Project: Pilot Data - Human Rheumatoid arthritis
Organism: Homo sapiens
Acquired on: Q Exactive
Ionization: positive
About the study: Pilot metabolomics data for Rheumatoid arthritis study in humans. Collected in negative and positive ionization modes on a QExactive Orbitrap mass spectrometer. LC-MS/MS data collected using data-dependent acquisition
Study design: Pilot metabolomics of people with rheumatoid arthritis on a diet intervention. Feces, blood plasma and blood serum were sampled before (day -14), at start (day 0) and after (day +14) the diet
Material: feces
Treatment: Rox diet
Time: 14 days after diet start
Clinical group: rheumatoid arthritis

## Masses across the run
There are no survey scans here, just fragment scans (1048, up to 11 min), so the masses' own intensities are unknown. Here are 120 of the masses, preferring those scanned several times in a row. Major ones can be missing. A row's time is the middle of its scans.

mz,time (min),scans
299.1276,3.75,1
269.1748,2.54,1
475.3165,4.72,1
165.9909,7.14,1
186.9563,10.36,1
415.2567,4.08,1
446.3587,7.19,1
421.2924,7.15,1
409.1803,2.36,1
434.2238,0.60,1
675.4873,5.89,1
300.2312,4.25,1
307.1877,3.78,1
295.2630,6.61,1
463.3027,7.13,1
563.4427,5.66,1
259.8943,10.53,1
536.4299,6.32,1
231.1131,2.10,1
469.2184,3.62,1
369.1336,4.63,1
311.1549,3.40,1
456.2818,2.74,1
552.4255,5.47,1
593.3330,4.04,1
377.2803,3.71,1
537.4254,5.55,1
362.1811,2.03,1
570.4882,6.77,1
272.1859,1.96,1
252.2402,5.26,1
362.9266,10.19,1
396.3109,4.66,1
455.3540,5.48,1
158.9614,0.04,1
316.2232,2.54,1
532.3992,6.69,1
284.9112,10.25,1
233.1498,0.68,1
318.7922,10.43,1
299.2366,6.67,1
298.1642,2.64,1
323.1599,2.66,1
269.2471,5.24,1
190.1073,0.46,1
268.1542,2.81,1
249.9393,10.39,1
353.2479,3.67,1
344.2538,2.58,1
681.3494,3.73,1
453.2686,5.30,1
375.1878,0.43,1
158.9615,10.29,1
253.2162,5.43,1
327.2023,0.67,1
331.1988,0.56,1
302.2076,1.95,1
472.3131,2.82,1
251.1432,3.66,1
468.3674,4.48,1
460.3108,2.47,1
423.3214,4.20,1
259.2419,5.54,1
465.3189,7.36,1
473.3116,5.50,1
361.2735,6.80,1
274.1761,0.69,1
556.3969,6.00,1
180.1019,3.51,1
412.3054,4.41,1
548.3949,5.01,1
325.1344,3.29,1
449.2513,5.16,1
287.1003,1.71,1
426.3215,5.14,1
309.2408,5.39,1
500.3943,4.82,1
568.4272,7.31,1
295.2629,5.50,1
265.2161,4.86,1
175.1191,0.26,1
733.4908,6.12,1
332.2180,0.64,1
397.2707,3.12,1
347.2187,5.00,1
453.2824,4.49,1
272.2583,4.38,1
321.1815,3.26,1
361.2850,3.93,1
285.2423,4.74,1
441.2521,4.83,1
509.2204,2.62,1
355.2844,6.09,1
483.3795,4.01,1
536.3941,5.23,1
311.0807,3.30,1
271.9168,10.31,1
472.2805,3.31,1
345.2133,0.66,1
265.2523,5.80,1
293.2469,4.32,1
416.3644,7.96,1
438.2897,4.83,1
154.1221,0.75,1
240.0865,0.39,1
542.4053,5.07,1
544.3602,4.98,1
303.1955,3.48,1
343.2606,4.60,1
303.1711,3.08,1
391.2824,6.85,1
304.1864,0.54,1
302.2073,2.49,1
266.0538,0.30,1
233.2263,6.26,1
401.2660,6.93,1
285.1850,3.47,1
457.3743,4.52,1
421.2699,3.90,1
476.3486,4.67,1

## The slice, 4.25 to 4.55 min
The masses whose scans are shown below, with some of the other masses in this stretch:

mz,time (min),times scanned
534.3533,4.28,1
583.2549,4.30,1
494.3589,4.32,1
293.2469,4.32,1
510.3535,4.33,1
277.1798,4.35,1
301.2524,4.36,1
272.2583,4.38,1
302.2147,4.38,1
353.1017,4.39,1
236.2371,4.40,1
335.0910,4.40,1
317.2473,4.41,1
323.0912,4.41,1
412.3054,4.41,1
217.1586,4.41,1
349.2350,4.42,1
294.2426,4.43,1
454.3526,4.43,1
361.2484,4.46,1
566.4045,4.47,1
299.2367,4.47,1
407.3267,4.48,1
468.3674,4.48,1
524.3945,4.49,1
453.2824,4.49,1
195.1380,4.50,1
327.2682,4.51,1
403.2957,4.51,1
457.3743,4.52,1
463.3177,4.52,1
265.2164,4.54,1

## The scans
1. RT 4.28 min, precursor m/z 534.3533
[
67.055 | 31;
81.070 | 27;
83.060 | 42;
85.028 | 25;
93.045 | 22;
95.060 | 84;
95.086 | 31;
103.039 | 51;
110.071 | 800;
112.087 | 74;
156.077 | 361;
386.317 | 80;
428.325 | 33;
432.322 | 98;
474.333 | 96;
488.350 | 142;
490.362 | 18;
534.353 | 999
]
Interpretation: Candidate ion formulas, none certain: C29H48N3O6+, score 0.80. If right, neutral C29H47N3O6, [M+H]+. If C29H48N3O6+: assigned product ions: 488.350 C28H46N3O4+, 474.333 C27H44N3O4+, 432.322 C25H42N3O3+, 386.317 C24H40N3O+, 156.077 C6H10N3O2+, 112.087 C5H10N3+, 110.071 C5H8N3+, 103.039 C4H7O3+, 95.060 C5H7N2+, 83.060 C4H7N2+. Mass differences fit C2H4O2 to 474.333.

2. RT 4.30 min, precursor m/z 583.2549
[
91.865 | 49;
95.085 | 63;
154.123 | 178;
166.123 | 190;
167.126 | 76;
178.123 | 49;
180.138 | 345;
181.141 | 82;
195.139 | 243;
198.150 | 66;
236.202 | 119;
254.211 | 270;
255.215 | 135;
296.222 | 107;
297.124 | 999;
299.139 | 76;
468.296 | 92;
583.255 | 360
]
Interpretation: Tentative composition C33H35N4O6+. (p = 0.84).
Assigned peaks:
- 95.085 = C7H11+
- 154.123 = C9H16NO+
- 166.123 = C10H16NO+
- 178.123 = C11H16NO+
- 180.138 = C11H18NO+
- 195.139 = C12H19O2+
- 198.150 = C11H20NO2+
- 236.202 = C15H26NO+
- 297.124 = C17H17N2O3+
- 299.139 = C17H19N2O3+
- 583.255 = precursor

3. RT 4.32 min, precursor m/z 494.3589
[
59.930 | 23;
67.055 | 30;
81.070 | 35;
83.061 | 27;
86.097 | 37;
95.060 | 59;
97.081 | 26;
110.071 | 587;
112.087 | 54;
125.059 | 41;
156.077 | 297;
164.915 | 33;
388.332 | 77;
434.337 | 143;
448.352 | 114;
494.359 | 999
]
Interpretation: Likely formula C27H47N3O5 ([M+H]+, ion C27H48N3O5+). (p = 0.89).
Chance of each structure for C27H47N3O5 [M+H]+:
- O=C(O)CCCCCCCCCCCCCCCCCCCC(=O)NC(Cc1cnc[nH]1)C(=O)O (in silico) 11%
- CC(=O)OCCCCCCCCCCCCCCCCCCC(=O)NC(Cc1cnc[nH]1)C(=O)O (in silico) 4%
- none of these 85%
Assigned peaks:
- 67.055 = C5H7+
- 81.070 = C6H9+
- 83.061 = C4H7N2+
- 86.097 = C5H12N+
- 95.060 = C5H7N2+
- 110.071 = C5H8N3+
- 112.087 = C5H10N3+
- 156.077 = C6H10N3O2+
- 388.332 = C24H42N3O+
- 434.337 = C25H44N3O3+
- 448.352 = C26H46N3O3+
- 494.359 = precursor

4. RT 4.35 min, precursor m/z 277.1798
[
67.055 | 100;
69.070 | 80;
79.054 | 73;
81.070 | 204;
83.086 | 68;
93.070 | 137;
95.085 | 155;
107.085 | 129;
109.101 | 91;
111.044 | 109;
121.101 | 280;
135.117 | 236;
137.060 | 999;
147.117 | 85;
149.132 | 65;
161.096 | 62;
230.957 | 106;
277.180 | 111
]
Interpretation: Composition C17H25O3+; not identified further. (p = 1.00).
Assigned peaks:
- 67.055 = C5H7+
- 69.070 = C5H9+
- 79.054 = C6H7+
- 81.070 = C6H9+
- 83.086 = C6H11+
- 93.070 = C7H9+
- 95.085 = C7H11+
- 107.085 = C8H11+
- 109.101 = C8H13+
- 111.044 = C6H7O2+
- 121.101 = C9H13+
- 135.117 = C10H15+
- 137.060 = C8H9O2+
- 147.117 = C11H15+
- 149.132 = C11H17+
- 161.096 = C11H13O+
- 277.180 = precursor

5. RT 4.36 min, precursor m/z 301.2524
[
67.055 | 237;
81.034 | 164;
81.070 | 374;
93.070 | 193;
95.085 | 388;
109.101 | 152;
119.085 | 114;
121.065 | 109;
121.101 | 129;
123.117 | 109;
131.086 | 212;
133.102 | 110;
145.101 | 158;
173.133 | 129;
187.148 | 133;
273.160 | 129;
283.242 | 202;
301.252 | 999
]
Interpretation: Composition C21H33O+; not identified further. (p = 0.99).
Assigned peaks:
- 67.055 = C5H7+
- 81.034 = C5H5O+
- 81.070 = C6H9+
- 93.070 = C7H9+
- 95.085 = C7H11+
- 109.101 = C8H13+
- 119.085 = C9H11+
- 121.065 = C8H9O+
- 121.101 = C9H13+
- 123.117 = C9H15+
- 131.086 = C10H11+
- 133.102 = C10H13+
- 145.101 = C11H13+
- 173.133 = C13H17+
- 187.148 = C14H19+
- 283.242 = C21H31+
- 301.252 = precursor

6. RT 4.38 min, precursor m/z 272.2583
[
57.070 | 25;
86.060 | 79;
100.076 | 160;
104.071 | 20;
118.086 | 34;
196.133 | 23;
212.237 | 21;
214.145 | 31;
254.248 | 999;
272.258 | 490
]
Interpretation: Likely formula C16H33NO2 ([M+H]+, ion C16H34NO2+). (p = 0.80).
Chance of each structure for C16H33NO2 [M+H]+:
- CCCCCCCCCCCCN1CCOC(O)C1 (in silico) 11%
- none of these 89%
Assigned peaks:
- 86.060 = C4H8NO+
- 100.076 = C5H10NO+
- 254.248 = C16H32NO+
- 272.258 = precursor

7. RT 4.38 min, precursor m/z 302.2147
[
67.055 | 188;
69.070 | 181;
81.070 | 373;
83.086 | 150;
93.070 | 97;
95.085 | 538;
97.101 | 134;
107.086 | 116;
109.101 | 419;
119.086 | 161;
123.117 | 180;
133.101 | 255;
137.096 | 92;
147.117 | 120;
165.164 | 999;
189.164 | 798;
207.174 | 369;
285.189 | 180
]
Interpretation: Tentative composition C16H32NO2S+. (p = 0.81).
Assigned peaks:
- 67.055 = C5H7+
- 69.070 = C5H9+
- 81.070 = C6H9+
- 83.086 = C6H11+
- 93.070 = C7H9+
- 95.085 = C7H11+
- 97.101 = C7H13+
- 107.086 = C8H11+
- 109.101 = C8H13+
- 119.086 = C9H11+
- 123.117 = C9H15+
- 133.101 = C10H13+
- 137.096 = C9H13O+
- 147.117 = C11H15+
- 165.164 = C12H21+
- 189.164 = C14H21+
- 207.174 = C14H23O+
- 285.189 = C16H29O2S+

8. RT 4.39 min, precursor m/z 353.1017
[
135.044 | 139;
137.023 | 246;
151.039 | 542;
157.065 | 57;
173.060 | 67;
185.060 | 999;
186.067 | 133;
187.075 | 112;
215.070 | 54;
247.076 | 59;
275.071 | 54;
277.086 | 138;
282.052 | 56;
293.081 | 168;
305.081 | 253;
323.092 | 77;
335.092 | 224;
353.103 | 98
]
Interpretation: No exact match. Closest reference: Sesamin, c1cc2c(cc1C1OCC3C(c4ccc5c(c4)OCO5)OCC13)OCO2 ([M+H-H2O]+ 337.1071), shifted by +15.9949 (+O). That gives C20H17O6+. Reads as an extra oxygen (hydroxylated or oxidized form). Treat the relationship as a lead only.
Assigned peaks:
- 135.044 = C8H7O2+
- 151.039 = C8H7O3+
- 157.065 = C11H9O+
- 173.060 = C11H9O2+
- 185.060 = C12H9O2+
- 187.075 = C12H11O2+
- 215.070 = C13H11O3+
- 247.076 = C17H11O2+
- 275.071 = C18H11O3+
- 277.086 = C18H13O3+
- 293.081 = C18H13O4+
- 305.081 = C19H13O4+
- 323.092 = C19H15O5+
- 335.092 = C20H15O5+
- 353.103 = precursor

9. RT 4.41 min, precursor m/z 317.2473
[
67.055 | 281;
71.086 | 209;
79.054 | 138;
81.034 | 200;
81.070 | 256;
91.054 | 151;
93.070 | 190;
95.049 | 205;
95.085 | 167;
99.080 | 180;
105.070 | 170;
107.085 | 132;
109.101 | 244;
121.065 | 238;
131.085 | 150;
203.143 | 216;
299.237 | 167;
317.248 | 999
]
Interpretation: Composition C21H33O2+; not identified further. (p = 0.96).
Assigned peaks:
- 67.055 = C5H7+
- 71.086 = C5H11+
- 79.054 = C6H7+
- 81.034 = C5H5O+
- 81.070 = C6H9+
- 91.054 = C7H7+
- 93.070 = C7H9+
- 95.049 = C6H7O+
- 95.085 = C7H11+
- 99.080 = C6H11O+
- 105.070 = C8H9+
- 107.085 = C8H11+
- 109.101 = C8H13+
- 121.065 = C8H9O+
- 131.085 = C10H11+
- 203.143 = C14H19O+
- 299.237 = C21H31O+
- 317.248 = precursor

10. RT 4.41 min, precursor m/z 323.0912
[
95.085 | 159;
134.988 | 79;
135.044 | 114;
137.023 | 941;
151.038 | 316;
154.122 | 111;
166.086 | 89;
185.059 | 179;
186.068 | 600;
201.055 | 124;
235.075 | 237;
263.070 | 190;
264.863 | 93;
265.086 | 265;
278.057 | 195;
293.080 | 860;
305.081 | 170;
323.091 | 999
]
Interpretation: Composition C19H15O5+; not identified further. (p = 0.99).
Assigned peaks:
- 135.044 = C8H7O2+
- 137.023 = C7H5O3+
- 151.038 = C8H7O3+
- 185.059 = C12H9O2+
- 186.068 = C12H10O2+•
- 201.055 = C12H9O3+
- 235.075 = C16H11O2+
- 263.070 = C17H11O3+
- 265.086 = C17H13O3+
- 278.057 = C17H10O4+•
- 293.080 = C18H13O4+
- 305.081 = C19H13O4+
- 323.091 = precursor

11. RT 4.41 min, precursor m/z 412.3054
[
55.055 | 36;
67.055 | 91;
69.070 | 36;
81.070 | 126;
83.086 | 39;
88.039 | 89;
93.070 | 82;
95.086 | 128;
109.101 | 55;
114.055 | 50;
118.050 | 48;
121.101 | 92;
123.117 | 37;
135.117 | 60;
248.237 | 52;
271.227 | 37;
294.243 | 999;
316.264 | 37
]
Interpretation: Likely formula C23H41NO5 ([M+H]+, ion C23H42NO5+). (p = 0.90).
Assigned peaks:
- 67.055 = C5H7+
- 81.070 = C6H9+
- 88.039 = C3H6NO2+
- 93.070 = C7H9+
- 95.086 = C7H11+
- 109.101 = C8H13+
- 114.055 = C5H8NO2+
- 118.050 = C4H8NO3+
- 121.101 = C9H13+
- 135.117 = C10H15+
- 248.237 = C17H30N+
- 294.243 = C18H32NO2+

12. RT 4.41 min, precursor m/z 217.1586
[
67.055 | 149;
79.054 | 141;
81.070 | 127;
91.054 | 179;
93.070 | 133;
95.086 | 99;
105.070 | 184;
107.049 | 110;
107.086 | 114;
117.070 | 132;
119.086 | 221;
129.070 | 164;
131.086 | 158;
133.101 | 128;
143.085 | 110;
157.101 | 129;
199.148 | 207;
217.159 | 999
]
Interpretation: Composition C15H21O+; not identified further. (p = 1.00).
Assigned peaks:
- 67.055 = C5H7+
- 79.054 = C6H7+
- 81.070 = C6H9+
- 91.054 = C7H7+
- 93.070 = C7H9+
- 95.086 = C7H11+
- 105.070 = C8H9+
- 107.049 = C7H7O+
- 107.086 = C8H11+
- 117.070 = C9H9+
- 119.086 = C9H11+
- 129.070 = C10H9+
- 131.086 = C10H11+
- 133.101 = C10H13+
- 143.085 = C11H11+
- 157.101 = C12H13+
- 199.148 = C15H19+
- 217.159 = precursor

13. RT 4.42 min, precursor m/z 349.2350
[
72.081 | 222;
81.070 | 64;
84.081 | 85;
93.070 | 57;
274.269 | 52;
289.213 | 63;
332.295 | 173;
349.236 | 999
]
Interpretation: Mass differences fit C2H4O2 to 289.213. Fragments with one fitting formula: 93.070 C7H9+, 84.081 C5H10N+, 81.070 C6H9+, 72.081 C4H10N+. Commonly read as 84.081 (lysine or pipecolate immonium), though other structures fit.

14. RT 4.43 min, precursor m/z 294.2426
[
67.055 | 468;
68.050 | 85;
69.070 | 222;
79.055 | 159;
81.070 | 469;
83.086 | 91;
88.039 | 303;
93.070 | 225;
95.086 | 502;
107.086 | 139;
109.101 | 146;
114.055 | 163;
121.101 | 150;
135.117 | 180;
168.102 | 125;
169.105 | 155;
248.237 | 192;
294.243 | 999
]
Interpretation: Composition C18H32NO2+; not identified further. (p = 0.99).
Assigned peaks:
- 67.055 = C5H7+
- 68.050 = C4H6N+
- 69.070 = C5H9+
- 79.055 = C6H7+
- 81.070 = C6H9+
- 83.086 = C6H11+
- 88.039 = C3H6NO2+
- 93.070 = C7H9+
- 95.086 = C7H11+
- 107.086 = C8H11+
- 109.101 = C8H13+
- 114.055 = C5H8NO2+
- 121.101 = C9H13+
- 135.117 = C10H15+
- 168.102 = C9H14NO2+
- 248.237 = C17H30N+
- 294.243 = precursor

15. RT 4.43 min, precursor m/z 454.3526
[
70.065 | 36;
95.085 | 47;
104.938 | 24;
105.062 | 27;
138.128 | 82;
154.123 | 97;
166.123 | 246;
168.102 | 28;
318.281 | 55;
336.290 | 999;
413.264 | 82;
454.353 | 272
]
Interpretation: Precursor ion composition C26H48NO5+; no structure assigned.
Assigned peaks:
- 95.085 = C7H11+
- 138.128 = C9H16N+
- 154.123 = C9H16NO+
- 166.123 = C10H16NO+
- 336.290 = C21H38NO2+
- 454.353 = precursor

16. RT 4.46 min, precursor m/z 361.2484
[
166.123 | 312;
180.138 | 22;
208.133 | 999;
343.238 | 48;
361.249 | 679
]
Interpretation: Likely formula C21H32N2O3 ([M+H]+, ion C21H33N2O3+). (p = 0.72).
Chance of each structure for C21H32N2O3 [M+H]+:
- O=C(CN1CC2(CCCCC2)CC1=O)CN1CC2(CCCCC2)CC1=O (in silico) 13%
- none of these 87%
Assigned peaks:
- 166.123 = C10H16NO+
- 208.133 = C12H18NO2+
- 343.238 = C21H31N2O2+
- 361.249 = precursor

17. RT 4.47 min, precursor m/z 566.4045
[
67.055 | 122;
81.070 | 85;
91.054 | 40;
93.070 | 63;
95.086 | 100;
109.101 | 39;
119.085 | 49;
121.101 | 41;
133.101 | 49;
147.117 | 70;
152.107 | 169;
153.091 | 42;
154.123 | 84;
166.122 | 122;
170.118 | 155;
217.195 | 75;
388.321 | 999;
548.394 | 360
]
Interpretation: Tentative composition C32H56NO7+. (p = 0.86).
Assigned peaks:
- 67.055 = C5H7+
- 81.070 = C6H9+
- 91.054 = C7H7+
- 93.070 = C7H9+
- 95.086 = C7H11+
- 119.085 = C9H11+
- 121.101 = C9H13+
- 133.101 = C10H13+
- 147.117 = C11H15+
- 152.107 = C9H14NO+
- 153.091 = C9H13O2+
- 154.123 = C9H16NO+
- 166.122 = C10H16NO+
- 170.118 = C9H16NO2+
- 217.195 = C16H25+
- 388.321 = C25H42NO2+
- 548.394 = C32H54NO6+

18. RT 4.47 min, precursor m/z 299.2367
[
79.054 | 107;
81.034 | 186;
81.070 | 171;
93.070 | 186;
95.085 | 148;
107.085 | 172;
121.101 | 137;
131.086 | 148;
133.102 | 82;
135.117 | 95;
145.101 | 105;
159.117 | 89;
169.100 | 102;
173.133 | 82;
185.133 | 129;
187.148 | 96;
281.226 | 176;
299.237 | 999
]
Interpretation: Composition C21H31O+; not identified further. (p = 0.99).
Assigned peaks:
- 79.054 = C6H7+
- 81.034 = C5H5O+
- 81.070 = C6H9+
- 93.070 = C7H9+
- 95.085 = C7H11+
- 107.085 = C8H11+
- 121.101 = C9H13+
- 131.086 = C10H11+
- 133.102 = C10H13+
- 135.117 = C10H15+
- 145.101 = C11H13+
- 159.117 = C12H15+
- 169.100 = C13H13+
- 173.133 = C13H17+
- 185.133 = C14H17+
- 187.148 = C14H19+
- 281.226 = C21H29+
- 299.237 = precursor

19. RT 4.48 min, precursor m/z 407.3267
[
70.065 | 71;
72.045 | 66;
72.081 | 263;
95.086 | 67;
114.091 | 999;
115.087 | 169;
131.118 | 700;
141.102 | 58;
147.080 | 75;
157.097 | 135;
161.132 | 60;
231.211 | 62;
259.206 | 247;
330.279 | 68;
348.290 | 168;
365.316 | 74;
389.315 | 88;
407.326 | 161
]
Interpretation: Likely formula C24H42N2O3 ([M+H]+, ion C24H43N2O3+). (p = 0.71).
Assigned peaks:
- 70.065 = C4H8N+
- 72.045 = C3H6NO+
- 72.081 = C4H10N+
- 95.086 = C7H11+
- 114.091 = C6H12NO+
- 115.087 = C5H11N2O+
- 131.118 = C6H15N2O+
- 141.102 = C7H13N2O+
- 147.080 = C10H11O+
- 157.097 = C7H13N2O2+
- 161.132 = C12H17+
- 231.211 = C17H27+
- 259.206 = C18H27O+
- 330.279 = C22H36NO+
- 348.290 = C22H38NO2+
- 365.316 = C22H41N2O2+
- 389.315 = C24H41N2O2+
- 407.326 = precursor

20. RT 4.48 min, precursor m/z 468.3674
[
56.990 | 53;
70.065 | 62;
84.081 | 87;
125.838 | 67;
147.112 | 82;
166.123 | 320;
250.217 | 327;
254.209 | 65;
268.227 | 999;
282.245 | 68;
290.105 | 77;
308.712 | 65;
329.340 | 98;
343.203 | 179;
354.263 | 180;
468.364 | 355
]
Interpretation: Candidate ion formulas, none certain: C27H50NO5+, score 0.49. Fragments with one fitting formula: 166.123 C10H16NO+, 84.081 C5H10N+, 70.065 C4H8N+.

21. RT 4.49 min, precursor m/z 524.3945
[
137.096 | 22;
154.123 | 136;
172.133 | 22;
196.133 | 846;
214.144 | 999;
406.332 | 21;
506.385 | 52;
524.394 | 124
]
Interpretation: Composition C30H54NO6+; not identified further. (p = 0.95).
Assigned peaks:
- 154.123 = C9H16NO+
- 196.133 = C11H18NO2+
- 214.144 = C11H20NO3+
- 506.385 = C30H52NO5+
- 524.394 = precursor

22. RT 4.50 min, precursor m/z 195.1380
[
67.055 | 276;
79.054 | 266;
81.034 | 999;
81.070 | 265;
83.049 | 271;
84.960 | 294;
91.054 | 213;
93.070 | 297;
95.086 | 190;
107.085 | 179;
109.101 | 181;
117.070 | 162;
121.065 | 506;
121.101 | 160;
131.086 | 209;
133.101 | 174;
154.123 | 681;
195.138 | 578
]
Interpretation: Likely formula C12H18O2 ([M+H]+, ion C12H19O2+). (p = 0.74).
Assigned peaks:
- 67.055 = C5H7+
- 79.054 = C6H7+
- 81.034 = C5H5O+
- 81.070 = C6H9+
- 83.049 = C5H7O+
- 91.054 = C7H7+
- 93.070 = C7H9+
- 95.086 = C7H11+
- 107.085 = C8H11+
- 109.101 = C8H13+
- 117.070 = C9H9+
- 121.065 = C8H9O+
- 121.101 = C9H13+
- 131.086 = C10H11+
- 133.101 = C10H13+
- 195.138 = precursor

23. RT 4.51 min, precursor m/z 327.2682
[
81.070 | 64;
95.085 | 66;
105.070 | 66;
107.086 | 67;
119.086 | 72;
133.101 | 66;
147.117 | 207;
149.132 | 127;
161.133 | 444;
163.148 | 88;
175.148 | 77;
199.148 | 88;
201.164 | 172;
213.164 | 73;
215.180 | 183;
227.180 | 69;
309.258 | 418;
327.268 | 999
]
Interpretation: Composition C23H35O+; not identified further. (p = 1.00). Class: Steroids and steroid derivatives.
Assigned peaks:
- 81.070 = C6H9+
- 95.085 = C7H11+
- 105.070 = C8H9+
- 107.086 = C8H11+
- 119.086 = C9H11+
- 133.101 = C10H13+
- 147.117 = C11H15+
- 149.132 = C11H17+
- 161.133 = C12H17+
- 163.148 = C12H19+
- 175.148 = C13H19+
- 199.148 = C15H19+
- 201.164 = C15H21+
- 213.164 = C16H21+
- 215.180 = C16H23+
- 227.180 = C17H23+
- 309.258 = C23H33+
- 327.268 = precursor

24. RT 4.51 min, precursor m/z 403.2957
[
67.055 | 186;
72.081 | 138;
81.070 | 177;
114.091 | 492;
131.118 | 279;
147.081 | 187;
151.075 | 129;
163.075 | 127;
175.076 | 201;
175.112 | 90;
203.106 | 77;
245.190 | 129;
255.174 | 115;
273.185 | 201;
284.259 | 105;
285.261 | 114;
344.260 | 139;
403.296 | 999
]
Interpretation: Tentative composition C24H39N2O3+. (p = 0.52).
Assigned peaks:
- 67.055 = C5H7+
- 72.081 = C4H10N+
- 81.070 = C6H9+
- 114.091 = C6H12NO+
- 131.118 = C6H15N2O+
- 147.081 = C10H11O+
- 151.075 = C9H11O2+
- 163.075 = C10H11O2+
- 175.076 = C11H11O2+
- 175.112 = C12H15O+
- 203.106 = C13H15O2+
- 245.190 = C17H25O+
- 255.174 = C18H23O+
- 273.185 = C18H25O2+
- 284.259 = C17H34NO2+
- 403.296 = precursor

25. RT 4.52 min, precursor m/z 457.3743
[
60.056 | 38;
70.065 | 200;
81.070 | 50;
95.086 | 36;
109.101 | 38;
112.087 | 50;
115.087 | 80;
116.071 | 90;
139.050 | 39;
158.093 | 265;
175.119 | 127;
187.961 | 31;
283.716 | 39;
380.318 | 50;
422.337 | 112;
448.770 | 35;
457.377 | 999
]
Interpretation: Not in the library, but it fragments like 3-hydroxytetradecanoyl arginine (CCCCCCCCCCCC(O)CC(=O)NC(CCCNC(=N)N)C(=O)O) offset by +56.0626 = +C4H8. That gives C24H48N4O4 ([M+H]+). The link is tentative.
Assigned peaks:
- 70.065 = C4H8N+
- 95.086 = C7H11+
- 112.087 = C5H10N3+
- 115.087 = C5H11N2O+
- 116.071 = C5H10NO2+
- 158.093 = C6H12N3O2+
- 175.119 = C6H15N4O2+
- 422.337 = C24H44N3O3+
- 457.377 = precursor

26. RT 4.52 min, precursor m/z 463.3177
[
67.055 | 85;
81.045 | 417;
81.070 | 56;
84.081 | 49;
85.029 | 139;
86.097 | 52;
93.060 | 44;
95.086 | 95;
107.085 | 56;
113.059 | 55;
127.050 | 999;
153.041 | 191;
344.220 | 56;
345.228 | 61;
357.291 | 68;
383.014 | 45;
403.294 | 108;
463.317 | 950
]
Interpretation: Fragments with one fitting formula: 127.050 C5H7N2O2+, 113.059 C6H9O2+, 107.085 C8H11+, 95.086 C7H11+, 86.097 C5H12N+, 85.029 C4H5O2+, 81.070 C6H9+, 81.045 C4H5N2+, 67.055 C5H7+.

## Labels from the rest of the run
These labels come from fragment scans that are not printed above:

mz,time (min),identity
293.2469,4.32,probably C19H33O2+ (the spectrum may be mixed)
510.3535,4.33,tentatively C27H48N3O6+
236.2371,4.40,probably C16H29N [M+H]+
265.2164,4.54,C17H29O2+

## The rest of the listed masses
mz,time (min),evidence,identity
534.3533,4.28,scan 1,not assigned
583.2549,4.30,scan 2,tentatively C33H35N4O6+
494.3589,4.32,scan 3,probably C27H47N3O5 [M+H]+
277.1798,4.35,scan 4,C17H25O3+
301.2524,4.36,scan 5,C21H33O+
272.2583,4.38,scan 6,probably C16H33NO2 [M+H]+
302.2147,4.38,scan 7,tentatively C16H32NO2S+
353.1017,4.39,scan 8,C20H17O6+
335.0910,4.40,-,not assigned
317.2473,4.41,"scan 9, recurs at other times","C21H33O2+ (perhaps background, or a peak's tail)"
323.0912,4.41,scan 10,C19H15O5+
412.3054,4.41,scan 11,probably C23H41NO5 [M+H]+
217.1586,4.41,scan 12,C15H21O+
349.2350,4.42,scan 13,not assigned
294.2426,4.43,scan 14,C18H32NO2+
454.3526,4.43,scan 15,C26H48NO5+
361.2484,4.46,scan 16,probably C21H32N2O3 [M+H]+
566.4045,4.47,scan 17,tentatively C32H56NO7+
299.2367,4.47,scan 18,C21H31O+
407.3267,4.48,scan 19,probably C24H42N2O3 [M+H]+
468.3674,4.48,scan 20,not assigned
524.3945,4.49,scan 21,C30H54NO6+
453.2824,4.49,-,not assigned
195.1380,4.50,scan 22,probably C12H18O2 [M+H]+
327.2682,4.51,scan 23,C23H35O+
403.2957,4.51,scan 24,tentatively C24H39N2O3+
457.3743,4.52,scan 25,probably C24H48N4O4 [M+H]+
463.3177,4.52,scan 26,not assigned